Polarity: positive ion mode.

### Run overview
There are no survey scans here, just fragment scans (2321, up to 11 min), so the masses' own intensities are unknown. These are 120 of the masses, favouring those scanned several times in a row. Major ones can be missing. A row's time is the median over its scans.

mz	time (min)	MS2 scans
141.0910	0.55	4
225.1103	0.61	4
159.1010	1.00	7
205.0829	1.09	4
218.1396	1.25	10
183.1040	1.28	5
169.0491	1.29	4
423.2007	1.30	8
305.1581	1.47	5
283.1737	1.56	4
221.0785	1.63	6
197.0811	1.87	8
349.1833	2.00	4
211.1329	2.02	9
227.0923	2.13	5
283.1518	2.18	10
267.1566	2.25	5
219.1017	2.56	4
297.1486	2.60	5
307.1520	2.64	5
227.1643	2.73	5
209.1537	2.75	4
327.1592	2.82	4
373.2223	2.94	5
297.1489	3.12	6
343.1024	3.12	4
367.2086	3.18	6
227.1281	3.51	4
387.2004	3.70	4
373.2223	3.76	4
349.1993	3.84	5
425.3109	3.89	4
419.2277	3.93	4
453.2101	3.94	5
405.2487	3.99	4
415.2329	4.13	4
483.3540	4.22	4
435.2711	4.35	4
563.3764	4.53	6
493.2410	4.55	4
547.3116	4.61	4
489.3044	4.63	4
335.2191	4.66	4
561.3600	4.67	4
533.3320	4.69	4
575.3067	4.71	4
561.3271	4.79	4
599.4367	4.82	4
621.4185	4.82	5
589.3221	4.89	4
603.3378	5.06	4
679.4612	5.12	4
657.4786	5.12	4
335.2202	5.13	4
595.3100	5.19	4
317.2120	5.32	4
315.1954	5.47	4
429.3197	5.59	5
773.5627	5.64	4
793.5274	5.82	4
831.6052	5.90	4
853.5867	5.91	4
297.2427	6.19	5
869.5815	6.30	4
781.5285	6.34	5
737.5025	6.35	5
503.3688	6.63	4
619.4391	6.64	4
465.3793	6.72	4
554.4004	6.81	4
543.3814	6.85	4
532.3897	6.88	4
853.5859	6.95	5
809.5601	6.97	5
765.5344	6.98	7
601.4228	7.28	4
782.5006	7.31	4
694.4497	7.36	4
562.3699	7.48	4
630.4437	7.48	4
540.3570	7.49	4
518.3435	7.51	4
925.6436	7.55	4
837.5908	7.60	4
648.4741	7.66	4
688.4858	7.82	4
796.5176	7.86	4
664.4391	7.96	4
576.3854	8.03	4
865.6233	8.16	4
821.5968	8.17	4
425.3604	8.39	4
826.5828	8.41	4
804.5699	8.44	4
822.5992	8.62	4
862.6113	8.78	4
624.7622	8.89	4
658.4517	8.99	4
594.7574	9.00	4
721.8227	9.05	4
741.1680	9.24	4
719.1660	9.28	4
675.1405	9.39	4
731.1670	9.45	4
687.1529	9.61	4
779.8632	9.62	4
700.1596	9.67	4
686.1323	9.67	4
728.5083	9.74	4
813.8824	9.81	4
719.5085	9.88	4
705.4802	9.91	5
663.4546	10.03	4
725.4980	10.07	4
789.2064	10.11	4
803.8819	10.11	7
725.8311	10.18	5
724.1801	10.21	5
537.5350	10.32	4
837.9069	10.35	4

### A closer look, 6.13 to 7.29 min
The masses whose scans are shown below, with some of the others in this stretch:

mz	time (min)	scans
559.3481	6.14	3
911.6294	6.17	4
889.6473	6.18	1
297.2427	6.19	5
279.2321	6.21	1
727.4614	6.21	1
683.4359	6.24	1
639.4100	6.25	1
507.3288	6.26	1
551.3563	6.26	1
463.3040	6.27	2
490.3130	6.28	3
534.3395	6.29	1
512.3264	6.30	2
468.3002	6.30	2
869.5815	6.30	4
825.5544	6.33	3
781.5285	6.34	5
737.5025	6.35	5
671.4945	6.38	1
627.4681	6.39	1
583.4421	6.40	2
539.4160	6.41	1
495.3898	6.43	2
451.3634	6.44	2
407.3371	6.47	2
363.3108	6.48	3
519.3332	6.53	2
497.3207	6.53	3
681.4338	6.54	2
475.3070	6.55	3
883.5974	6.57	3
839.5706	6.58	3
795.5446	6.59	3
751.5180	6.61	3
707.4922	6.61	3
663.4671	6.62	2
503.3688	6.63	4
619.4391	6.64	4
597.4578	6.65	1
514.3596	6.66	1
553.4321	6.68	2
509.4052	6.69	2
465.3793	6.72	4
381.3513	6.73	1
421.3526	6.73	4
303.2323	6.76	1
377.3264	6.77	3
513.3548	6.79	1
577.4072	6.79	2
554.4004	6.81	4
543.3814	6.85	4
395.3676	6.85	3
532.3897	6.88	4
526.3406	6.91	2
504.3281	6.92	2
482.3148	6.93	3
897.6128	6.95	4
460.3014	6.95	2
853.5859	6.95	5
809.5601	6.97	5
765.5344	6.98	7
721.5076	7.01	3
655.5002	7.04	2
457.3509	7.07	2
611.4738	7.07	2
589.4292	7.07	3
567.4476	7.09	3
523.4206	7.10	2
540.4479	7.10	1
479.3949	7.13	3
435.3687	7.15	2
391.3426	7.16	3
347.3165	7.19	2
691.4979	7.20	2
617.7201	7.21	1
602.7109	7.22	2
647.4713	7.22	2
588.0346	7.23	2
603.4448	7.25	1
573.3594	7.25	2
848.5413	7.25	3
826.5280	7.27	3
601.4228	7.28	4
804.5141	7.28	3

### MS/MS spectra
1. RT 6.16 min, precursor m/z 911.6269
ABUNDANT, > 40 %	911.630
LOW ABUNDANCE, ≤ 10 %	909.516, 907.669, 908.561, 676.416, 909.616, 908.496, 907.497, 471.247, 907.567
Tentative composition C45H92NaO16+. This ion alone may not settle the call.

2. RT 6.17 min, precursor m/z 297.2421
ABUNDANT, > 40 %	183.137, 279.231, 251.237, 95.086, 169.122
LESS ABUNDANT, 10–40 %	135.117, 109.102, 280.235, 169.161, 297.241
The ion is C18H33O3+. A better scan would help confirm this. Confidence 0.97.
Peaks: 95.086: C7H11+ | 109.102: C8H13+ | 135.117: C10H15+ | 169.122: C10H17O2+ | 251.237: C17H31O+ | 279.231: C18H31O2+ | 297.241: precursor

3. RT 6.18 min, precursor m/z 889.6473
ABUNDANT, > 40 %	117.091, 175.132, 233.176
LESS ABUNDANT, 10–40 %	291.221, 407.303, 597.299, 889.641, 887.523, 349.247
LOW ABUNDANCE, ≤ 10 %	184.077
Likely CC(O)COC(C)COC(C)COC(C)COC(C)COC(C)COC(C)COC(C)COC(C)COC(C)COC(C)COC(C)COC(C)COC(C)COC(C)CO (C45H92O16, [M+H]+). Confidence 0.71.
Peaks: 117.091: C6H13O2+ | 175.132: C9H19O3+ | 407.303: C21H43O7+ | 889.641: precursor
Candidates for C45H92O16 [M+H]+, with the chance of each: CC(O)COC(C)COC(C)COC(C)COC(C)COC(C)COC(C)COC(C)COC(C)COC(C)COC(C)COC(C)COC(C)COC(C)COC(C)CO (71%) | not listed (29%)

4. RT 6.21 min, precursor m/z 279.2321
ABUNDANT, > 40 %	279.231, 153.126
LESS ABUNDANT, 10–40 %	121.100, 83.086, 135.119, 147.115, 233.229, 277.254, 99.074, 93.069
Tentative composition C18H31O2+.

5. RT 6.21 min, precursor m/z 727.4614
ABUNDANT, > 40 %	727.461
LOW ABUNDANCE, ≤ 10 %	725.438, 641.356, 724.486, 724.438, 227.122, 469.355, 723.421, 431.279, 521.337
Tentative composition C39H67O12+. A better scan would help confirm this.

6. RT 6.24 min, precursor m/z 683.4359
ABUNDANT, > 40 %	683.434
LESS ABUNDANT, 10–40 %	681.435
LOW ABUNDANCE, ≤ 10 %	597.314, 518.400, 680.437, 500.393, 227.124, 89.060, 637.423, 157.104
Tentative composition C37H63O11+. A better scan would help confirm this.

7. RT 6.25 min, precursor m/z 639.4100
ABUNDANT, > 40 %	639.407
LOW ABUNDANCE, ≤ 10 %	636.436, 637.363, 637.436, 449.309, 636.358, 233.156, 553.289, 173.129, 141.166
Tentative composition C33H60NaO10+. A better scan would help confirm this.

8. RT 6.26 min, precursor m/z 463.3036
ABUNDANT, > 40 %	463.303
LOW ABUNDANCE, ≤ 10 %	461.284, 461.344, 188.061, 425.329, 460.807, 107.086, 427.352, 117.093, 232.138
The ion is C25H44NaO6+. This ion alone may not settle the call.

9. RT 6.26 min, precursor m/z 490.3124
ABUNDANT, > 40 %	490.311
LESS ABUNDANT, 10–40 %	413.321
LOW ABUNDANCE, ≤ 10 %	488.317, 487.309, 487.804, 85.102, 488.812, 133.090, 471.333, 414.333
Unknown.

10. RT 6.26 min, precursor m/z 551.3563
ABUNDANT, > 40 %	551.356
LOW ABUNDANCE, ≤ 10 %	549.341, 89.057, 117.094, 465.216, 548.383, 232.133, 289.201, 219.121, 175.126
Tentative composition C29H52NaO8+. This ion alone may not settle the call.

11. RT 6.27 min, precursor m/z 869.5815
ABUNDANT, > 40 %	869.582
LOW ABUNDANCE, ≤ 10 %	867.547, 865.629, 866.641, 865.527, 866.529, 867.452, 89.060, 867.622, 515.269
Tentative composition C42H86NaO16+. This ion alone may not settle the call.

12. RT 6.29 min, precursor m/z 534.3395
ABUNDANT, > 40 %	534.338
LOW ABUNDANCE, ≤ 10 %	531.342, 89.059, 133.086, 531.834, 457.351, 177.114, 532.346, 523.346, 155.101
Small ions: 133.086 C6H13O3+, 89.059 C4H9O2+.

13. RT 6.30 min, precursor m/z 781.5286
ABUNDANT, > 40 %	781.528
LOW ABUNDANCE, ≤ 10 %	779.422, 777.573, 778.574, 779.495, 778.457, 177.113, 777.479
Tentative composition C38H78NaO14+. This ion alone may not settle the call.

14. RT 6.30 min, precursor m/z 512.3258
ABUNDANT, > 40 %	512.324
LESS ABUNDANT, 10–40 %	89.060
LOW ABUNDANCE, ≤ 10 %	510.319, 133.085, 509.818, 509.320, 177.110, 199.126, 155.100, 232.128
Small ions: 89.060 C4H9O2+.

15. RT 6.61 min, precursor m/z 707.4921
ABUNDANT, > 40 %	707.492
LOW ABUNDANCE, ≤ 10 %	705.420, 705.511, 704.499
Tentative composition C35H72NaO12+. This ion alone may not settle the call.

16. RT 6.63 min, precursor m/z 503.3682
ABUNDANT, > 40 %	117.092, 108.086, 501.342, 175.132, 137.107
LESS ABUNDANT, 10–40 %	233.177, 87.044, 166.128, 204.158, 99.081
Small ions: 137.107 C8H13N2+, 117.092 C6H13O2+, 87.044 C4H7O2+.

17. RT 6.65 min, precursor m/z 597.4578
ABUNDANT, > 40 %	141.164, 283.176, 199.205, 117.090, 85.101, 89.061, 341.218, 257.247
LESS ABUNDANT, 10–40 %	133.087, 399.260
Likely CCCCCCCCCCOCC(C)OCC(C)OCC(C)OCCOCCOCCOCCOCCOCCO or a close isomer (C31H64O10, [M+H]+). Confidence 0.71.
Peaks: 85.101: C6H13+ | 89.061: C4H9O2+ | 117.090: C6H13O2+ | 133.087: C6H13O3+ | 141.164: C10H21+ | 199.205: C13H27O+ | 257.247: C16H33O2+ | 283.176: C12H27O7+ | 341.218: C15H33O8+ | 399.260: C18H39O9+

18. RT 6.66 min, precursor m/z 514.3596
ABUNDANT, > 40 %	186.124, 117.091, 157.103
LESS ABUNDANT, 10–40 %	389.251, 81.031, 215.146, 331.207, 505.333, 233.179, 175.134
Small ions: 117.091 C6H13O2+.

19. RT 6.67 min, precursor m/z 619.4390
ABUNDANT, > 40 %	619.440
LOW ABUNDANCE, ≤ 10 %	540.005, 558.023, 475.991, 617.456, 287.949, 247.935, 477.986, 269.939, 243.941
Comes out with scan 17, and together they fit one molecule, C31H64O10, as [M+H]+ there and [M+Na]+ here. The ion is then C31H64NaO10+.

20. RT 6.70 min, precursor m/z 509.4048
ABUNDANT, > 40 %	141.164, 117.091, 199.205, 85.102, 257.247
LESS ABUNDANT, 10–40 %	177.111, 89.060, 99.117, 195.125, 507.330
Likely formula C27H56O8 ([M+H]+, ion C27H57O8+). A better scan would help confirm this. Confidence 0.73.
Peaks: 99.117: C7H15+ | 117.091: C6H13O2+ | 141.164: C10H21+ | 199.205: C13H27O+ | 257.247: C16H33O2+

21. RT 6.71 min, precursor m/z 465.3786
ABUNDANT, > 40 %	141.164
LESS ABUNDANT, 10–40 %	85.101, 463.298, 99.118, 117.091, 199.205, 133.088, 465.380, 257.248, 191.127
Likely formula C25H52O7 ([M+H]+, ion C25H53O7+). A better scan would help confirm this. Confidence 0.81.
Peaks: 85.101: C6H13+ | 99.118: C7H15+ | 117.091: C6H13O2+ | 141.164: C10H21+ | 191.127: C9H19O4+ | 257.248: C16H33O2+ | 465.380: precursor
Candidates for C25H52O7 [M+H]+, with the chance of each: CCCCCCCCCCCCCOCCOCCOCCOCCOCCOCCO (31%) | CCCCCCC(CCCCC)COCCOCCOCCOCCOCCOCCO (3%) | CCCCCCCC(CCCCC)OCCOCCOCCOCCOCCOCCO (3%) | not listed (63%)

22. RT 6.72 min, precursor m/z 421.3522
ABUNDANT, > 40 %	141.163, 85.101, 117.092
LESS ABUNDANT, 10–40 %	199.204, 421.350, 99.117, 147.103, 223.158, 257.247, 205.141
Likely formula C23H48O6 ([M+H]+, ion C23H49O6+). A better scan would help confirm this. Confidence 0.71.
Peaks: 85.101: C6H13+ | 99.117: C7H15+ | 141.163: C10H21+ | 257.247: C16H33O2+ | 421.350: precursor

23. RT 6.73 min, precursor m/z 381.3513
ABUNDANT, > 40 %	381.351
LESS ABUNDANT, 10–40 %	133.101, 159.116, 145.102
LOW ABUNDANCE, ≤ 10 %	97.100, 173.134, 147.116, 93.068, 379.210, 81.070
The ion is C28H45+. A better scan would help confirm this.

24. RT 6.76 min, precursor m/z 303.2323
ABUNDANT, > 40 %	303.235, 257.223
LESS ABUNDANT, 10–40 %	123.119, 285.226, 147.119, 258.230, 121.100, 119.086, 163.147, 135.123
Small ions: 119.086 C9H11+.

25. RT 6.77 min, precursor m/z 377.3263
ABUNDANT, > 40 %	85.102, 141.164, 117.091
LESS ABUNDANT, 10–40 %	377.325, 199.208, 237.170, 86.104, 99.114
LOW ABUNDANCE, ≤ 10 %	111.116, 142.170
Likely formula C21H44O5 ([M+H]+, ion C21H45O5+). A better scan would help confirm this. Confidence 0.75.
Peaks: 85.102: C6H13+ | 111.116: C8H15+ | 117.091: C6H13O2+ | 141.164: C10H21+ | 237.170: C11H25O5+ | 377.325: precursor
Candidates for C21H44O5 [M+H]+, with the chance of each: 2-[2-[2-(2-tridecoxyethoxy)ethoxy]ethoxy]ethanol, CCCCCCCCCCCCCOCCOCCOCCOCCO (10%) | not listed (90%)

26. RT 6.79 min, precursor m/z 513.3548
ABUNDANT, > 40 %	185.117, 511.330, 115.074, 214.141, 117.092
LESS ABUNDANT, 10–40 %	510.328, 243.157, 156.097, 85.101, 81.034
Tentative composition C32H49O5+. A better scan would help confirm this.

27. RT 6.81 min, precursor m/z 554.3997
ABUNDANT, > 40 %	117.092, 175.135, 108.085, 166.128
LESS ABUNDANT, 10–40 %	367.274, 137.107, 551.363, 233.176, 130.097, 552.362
Small ions: 137.107 C8H13N2+, 117.092 C6H13O2+.

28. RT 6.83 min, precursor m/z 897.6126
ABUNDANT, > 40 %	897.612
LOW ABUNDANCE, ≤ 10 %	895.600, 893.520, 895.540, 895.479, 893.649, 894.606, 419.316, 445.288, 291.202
Tentative composition C44H90NaO16+. This ion alone may not settle the call.

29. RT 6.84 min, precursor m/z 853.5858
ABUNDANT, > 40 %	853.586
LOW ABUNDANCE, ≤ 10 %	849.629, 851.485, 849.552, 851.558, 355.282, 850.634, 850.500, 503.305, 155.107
Tentative composition C42H86NaO15+. This ion alone may not settle the call.

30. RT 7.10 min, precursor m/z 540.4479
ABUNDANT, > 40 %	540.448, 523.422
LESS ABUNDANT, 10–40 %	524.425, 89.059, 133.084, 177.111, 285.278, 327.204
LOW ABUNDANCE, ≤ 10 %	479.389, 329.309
Tentative composition C28H62NO8+. A better scan would help confirm this. Confidence 0.73.
Peaks: 285.278: C18H37O2+ | 523.422: C28H59O8+
Candidates for C28H58O8 [M+NH4]+, with the chance of each: CCCCCCCCCCCCCCOCCOCCOCCOCCOCCOCCOCCO (24%) | not listed (76%)

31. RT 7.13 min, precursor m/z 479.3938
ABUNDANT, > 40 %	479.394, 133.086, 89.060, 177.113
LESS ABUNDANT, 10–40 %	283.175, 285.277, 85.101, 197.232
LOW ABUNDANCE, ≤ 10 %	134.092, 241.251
Likely formula C26H54O7 ([M+H]+, ion C26H55O7+). A better scan would help confirm this. Confidence 0.75.
Peaks: 85.101: C6H13+ | 283.175: C12H27O7+ | 479.394: precursor
Candidates for C26H54O7 [M+H]+, with the chance of each: 3,6,9,12,15,18-Hexaoxadotriacontan-1-ol, CCCCCCCCCCCCCCOCCOCCOCCOCCOCCOCCO (18%) | CCCCCCCCCCOCCOCCOCCOCCOCCOCCCCCCO (3%) | not listed (79%)

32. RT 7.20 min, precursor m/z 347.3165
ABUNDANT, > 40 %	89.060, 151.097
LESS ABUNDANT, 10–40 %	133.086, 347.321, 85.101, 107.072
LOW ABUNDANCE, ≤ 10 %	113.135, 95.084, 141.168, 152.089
Likely 2-[2-(2-tetradecoxyethoxy)ethoxy]ethanol, CCCCCCCCCCCCCCOCCOCCOCCO or a close isomer (C20H42O4, [M+H]+). Confidence 0.72.
Peaks: 85.101: C6H13+ | 151.097: C6H15O4+

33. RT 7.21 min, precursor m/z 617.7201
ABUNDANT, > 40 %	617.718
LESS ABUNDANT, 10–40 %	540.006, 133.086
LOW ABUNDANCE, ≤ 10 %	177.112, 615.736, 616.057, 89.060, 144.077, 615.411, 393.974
Reads as inorganic or metal-containing ion. A better scan would help confirm this. Confidence 0.78.

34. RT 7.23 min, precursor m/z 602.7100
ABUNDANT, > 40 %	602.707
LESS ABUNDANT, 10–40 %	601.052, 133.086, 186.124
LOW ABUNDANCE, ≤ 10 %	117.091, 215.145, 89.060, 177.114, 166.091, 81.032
Small ions: 133.086 C6H13O3+, 89.060 C4H9O2+.

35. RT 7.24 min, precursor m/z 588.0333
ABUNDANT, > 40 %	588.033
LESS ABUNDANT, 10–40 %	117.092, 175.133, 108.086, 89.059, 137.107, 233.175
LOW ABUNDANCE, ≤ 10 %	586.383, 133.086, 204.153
Small ions: 137.107 C8H13N2+, 117.092 C6H13O2+, 89.059 C4H9O2+.

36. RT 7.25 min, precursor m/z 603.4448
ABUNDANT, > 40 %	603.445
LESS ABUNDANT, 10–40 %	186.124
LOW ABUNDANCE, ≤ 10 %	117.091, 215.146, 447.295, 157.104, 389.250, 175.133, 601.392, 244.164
Tentative composition C31H64NaO9+.

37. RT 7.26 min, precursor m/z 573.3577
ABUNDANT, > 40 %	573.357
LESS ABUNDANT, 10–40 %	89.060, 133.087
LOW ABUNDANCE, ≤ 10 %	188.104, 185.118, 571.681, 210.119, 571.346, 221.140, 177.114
Small ions: 89.060 C4H9O2+.

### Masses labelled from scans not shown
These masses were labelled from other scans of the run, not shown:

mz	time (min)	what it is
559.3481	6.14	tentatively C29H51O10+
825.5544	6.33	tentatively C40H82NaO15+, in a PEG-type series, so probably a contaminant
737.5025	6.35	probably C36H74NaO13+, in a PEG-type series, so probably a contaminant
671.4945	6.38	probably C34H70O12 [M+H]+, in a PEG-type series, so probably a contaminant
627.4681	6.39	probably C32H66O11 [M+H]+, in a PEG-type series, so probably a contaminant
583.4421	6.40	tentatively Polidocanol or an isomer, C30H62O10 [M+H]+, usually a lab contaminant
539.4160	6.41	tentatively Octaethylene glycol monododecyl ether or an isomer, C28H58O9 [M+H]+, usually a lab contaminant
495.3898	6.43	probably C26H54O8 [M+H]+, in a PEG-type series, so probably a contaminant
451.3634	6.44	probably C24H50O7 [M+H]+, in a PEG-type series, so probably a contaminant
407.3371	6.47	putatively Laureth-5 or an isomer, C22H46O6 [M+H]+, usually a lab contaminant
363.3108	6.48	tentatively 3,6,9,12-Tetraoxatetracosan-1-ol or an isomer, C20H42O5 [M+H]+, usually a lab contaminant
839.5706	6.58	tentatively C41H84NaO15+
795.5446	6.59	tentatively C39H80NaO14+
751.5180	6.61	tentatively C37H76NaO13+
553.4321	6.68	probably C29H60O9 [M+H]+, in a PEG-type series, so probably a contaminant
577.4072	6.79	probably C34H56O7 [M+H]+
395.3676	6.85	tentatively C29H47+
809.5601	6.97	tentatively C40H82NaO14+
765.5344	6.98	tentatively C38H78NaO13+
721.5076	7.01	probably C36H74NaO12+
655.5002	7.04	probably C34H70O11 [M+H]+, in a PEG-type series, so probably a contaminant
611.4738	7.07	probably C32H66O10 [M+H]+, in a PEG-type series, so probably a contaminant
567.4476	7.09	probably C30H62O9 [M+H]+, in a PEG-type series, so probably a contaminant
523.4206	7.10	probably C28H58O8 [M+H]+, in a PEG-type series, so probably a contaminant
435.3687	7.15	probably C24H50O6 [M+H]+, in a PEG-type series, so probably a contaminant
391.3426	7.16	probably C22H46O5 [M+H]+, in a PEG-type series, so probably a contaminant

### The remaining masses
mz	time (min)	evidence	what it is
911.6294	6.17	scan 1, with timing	probably [M+Na]+ of the molecule that gives 889.6473 (C45H92O16), usually a lab contaminant
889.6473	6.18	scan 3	likely CC(O)COC(C)COC(C)COC(C)COC(C)COC(C)COC(C)COC(C)COC(C)COC(C)COC(C)COC(C)COC(C)COC(C)COC(C)CO, C45H92O16 [M+H]+, usually a lab contaminant
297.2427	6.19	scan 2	probably C18H33O3+
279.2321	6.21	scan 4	tentatively C18H31O2+
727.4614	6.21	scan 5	tentatively C39H67O12+
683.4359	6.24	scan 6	tentatively C37H63O11+
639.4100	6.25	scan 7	tentatively C33H60NaO10+
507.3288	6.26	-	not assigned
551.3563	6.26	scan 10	tentatively C29H52NaO8+
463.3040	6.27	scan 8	probably C25H44NaO6+
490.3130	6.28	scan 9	not assigned
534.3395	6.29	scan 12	not assigned
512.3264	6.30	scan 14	not assigned
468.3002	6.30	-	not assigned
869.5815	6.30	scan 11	tentatively C42H86NaO16+, in a PEG-type series, so probably a contaminant
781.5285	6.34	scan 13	tentatively C38H78NaO14+, in a PEG-type series, so probably a contaminant
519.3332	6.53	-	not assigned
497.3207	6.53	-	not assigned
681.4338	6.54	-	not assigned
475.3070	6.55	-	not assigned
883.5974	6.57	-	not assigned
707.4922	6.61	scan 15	tentatively C35H72NaO12+
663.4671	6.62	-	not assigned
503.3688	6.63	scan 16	not assigned
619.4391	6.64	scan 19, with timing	probably [M+Na]+ of the molecule that gives 597.4578 (C31H64O10), usually a lab contaminant
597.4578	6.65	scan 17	likely CCCCCCCCCCOCC(C)OCC(C)OCC(C)OCCOCCOCCOCCOCCOCCO or an isomer, C31H64O10 [M+H]+, usually a lab contaminant
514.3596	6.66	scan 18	not assigned
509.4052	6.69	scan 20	probably C27H56O8 [M+H]+, in a PEG-type series, so probably a contaminant
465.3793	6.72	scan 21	probably C25H52O7 [M+H]+, in a PEG-type series, so probably a contaminant
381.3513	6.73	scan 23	probably C28H45+
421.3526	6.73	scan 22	probably C23H48O6 [M+H]+, in a PEG-type series, so probably a contaminant
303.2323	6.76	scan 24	not assigned
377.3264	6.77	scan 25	probably C21H44O5 [M+H]+, in a PEG-type series, so probably a contaminant
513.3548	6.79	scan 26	tentatively C32H49O5+
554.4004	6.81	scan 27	not assigned
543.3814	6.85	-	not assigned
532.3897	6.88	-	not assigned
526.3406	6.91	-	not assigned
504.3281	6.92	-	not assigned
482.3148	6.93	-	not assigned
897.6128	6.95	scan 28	tentatively C44H90NaO16+
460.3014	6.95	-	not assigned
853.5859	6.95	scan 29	tentatively C42H86NaO15+
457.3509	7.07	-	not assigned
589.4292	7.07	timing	probably [M+Na]+ of the molecule that gives 567.4476 (C30H62O9), in a PEG-type series, so probably a contaminant
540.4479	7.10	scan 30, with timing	probably [M+NH4]+ of the molecule that gives 523.4206 (C28H58O8), in a PEG-type series, so probably a contaminant
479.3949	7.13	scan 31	probably C26H54O7 [M+H]+, in a PEG-type series, so probably a contaminant
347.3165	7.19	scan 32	likely 2-[2-(2-tetradecoxyethoxy)ethoxy]ethanol or an isomer, C20H42O4 [M+H]+, usually a lab contaminant
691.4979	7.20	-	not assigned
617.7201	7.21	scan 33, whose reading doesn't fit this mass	not assigned
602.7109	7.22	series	probably a PEG-type polymer or detergent, in a series 44.026 Da apart in neutral mass
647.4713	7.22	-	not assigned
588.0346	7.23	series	probably a PEG-type polymer or detergent, in a series 44.026 Da apart in neutral mass
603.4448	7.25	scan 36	tentatively C31H64NaO9+
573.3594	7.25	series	probably a PEG-type polymer or detergent, in a series 44.026 Da apart in neutral mass
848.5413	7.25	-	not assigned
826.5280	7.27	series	probably a PEG-type polymer or detergent, in a series 44.026 Da apart in neutral mass
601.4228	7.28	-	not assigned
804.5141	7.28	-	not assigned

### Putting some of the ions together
- At 6.18 min, 2 masses probably come from one molecule, likely CC(O)COC(C)COC(C)COC(C)COC(C)COC(C)COC(C)COC(C)COC(C)COC(C)COC(C)COC(C)COC(C)COC(C)COC(C)CO (C45H92O16), usually a lab contaminant: 889.6473 [M+H]+ and 911.6294 [M+Na]+.
- At 6.65 min, 2 masses probably come from one molecule, likely CCCCCCCCCCOCC(C)OCC(C)OCC(C)OCCOCCOCCOCCOCCOCCO or an isomer (C31H64O10), usually a lab contaminant: 597.4578 [M+H]+ and 619.4391 [M+Na]+.
- At 7.09 min, 2 masses probably come from one molecule, C30H62O9, in a PEG-type series, so probably a contaminant: 567.4476 [M+H]+ and 589.4292 [M+Na]+.
- At 7.10 min, 2 masses probably come from one molecule, C28H58O8, in a PEG-type series, so probably a contaminant: 523.4206 [M+H]+ and 540.4479 [M+NH4]+.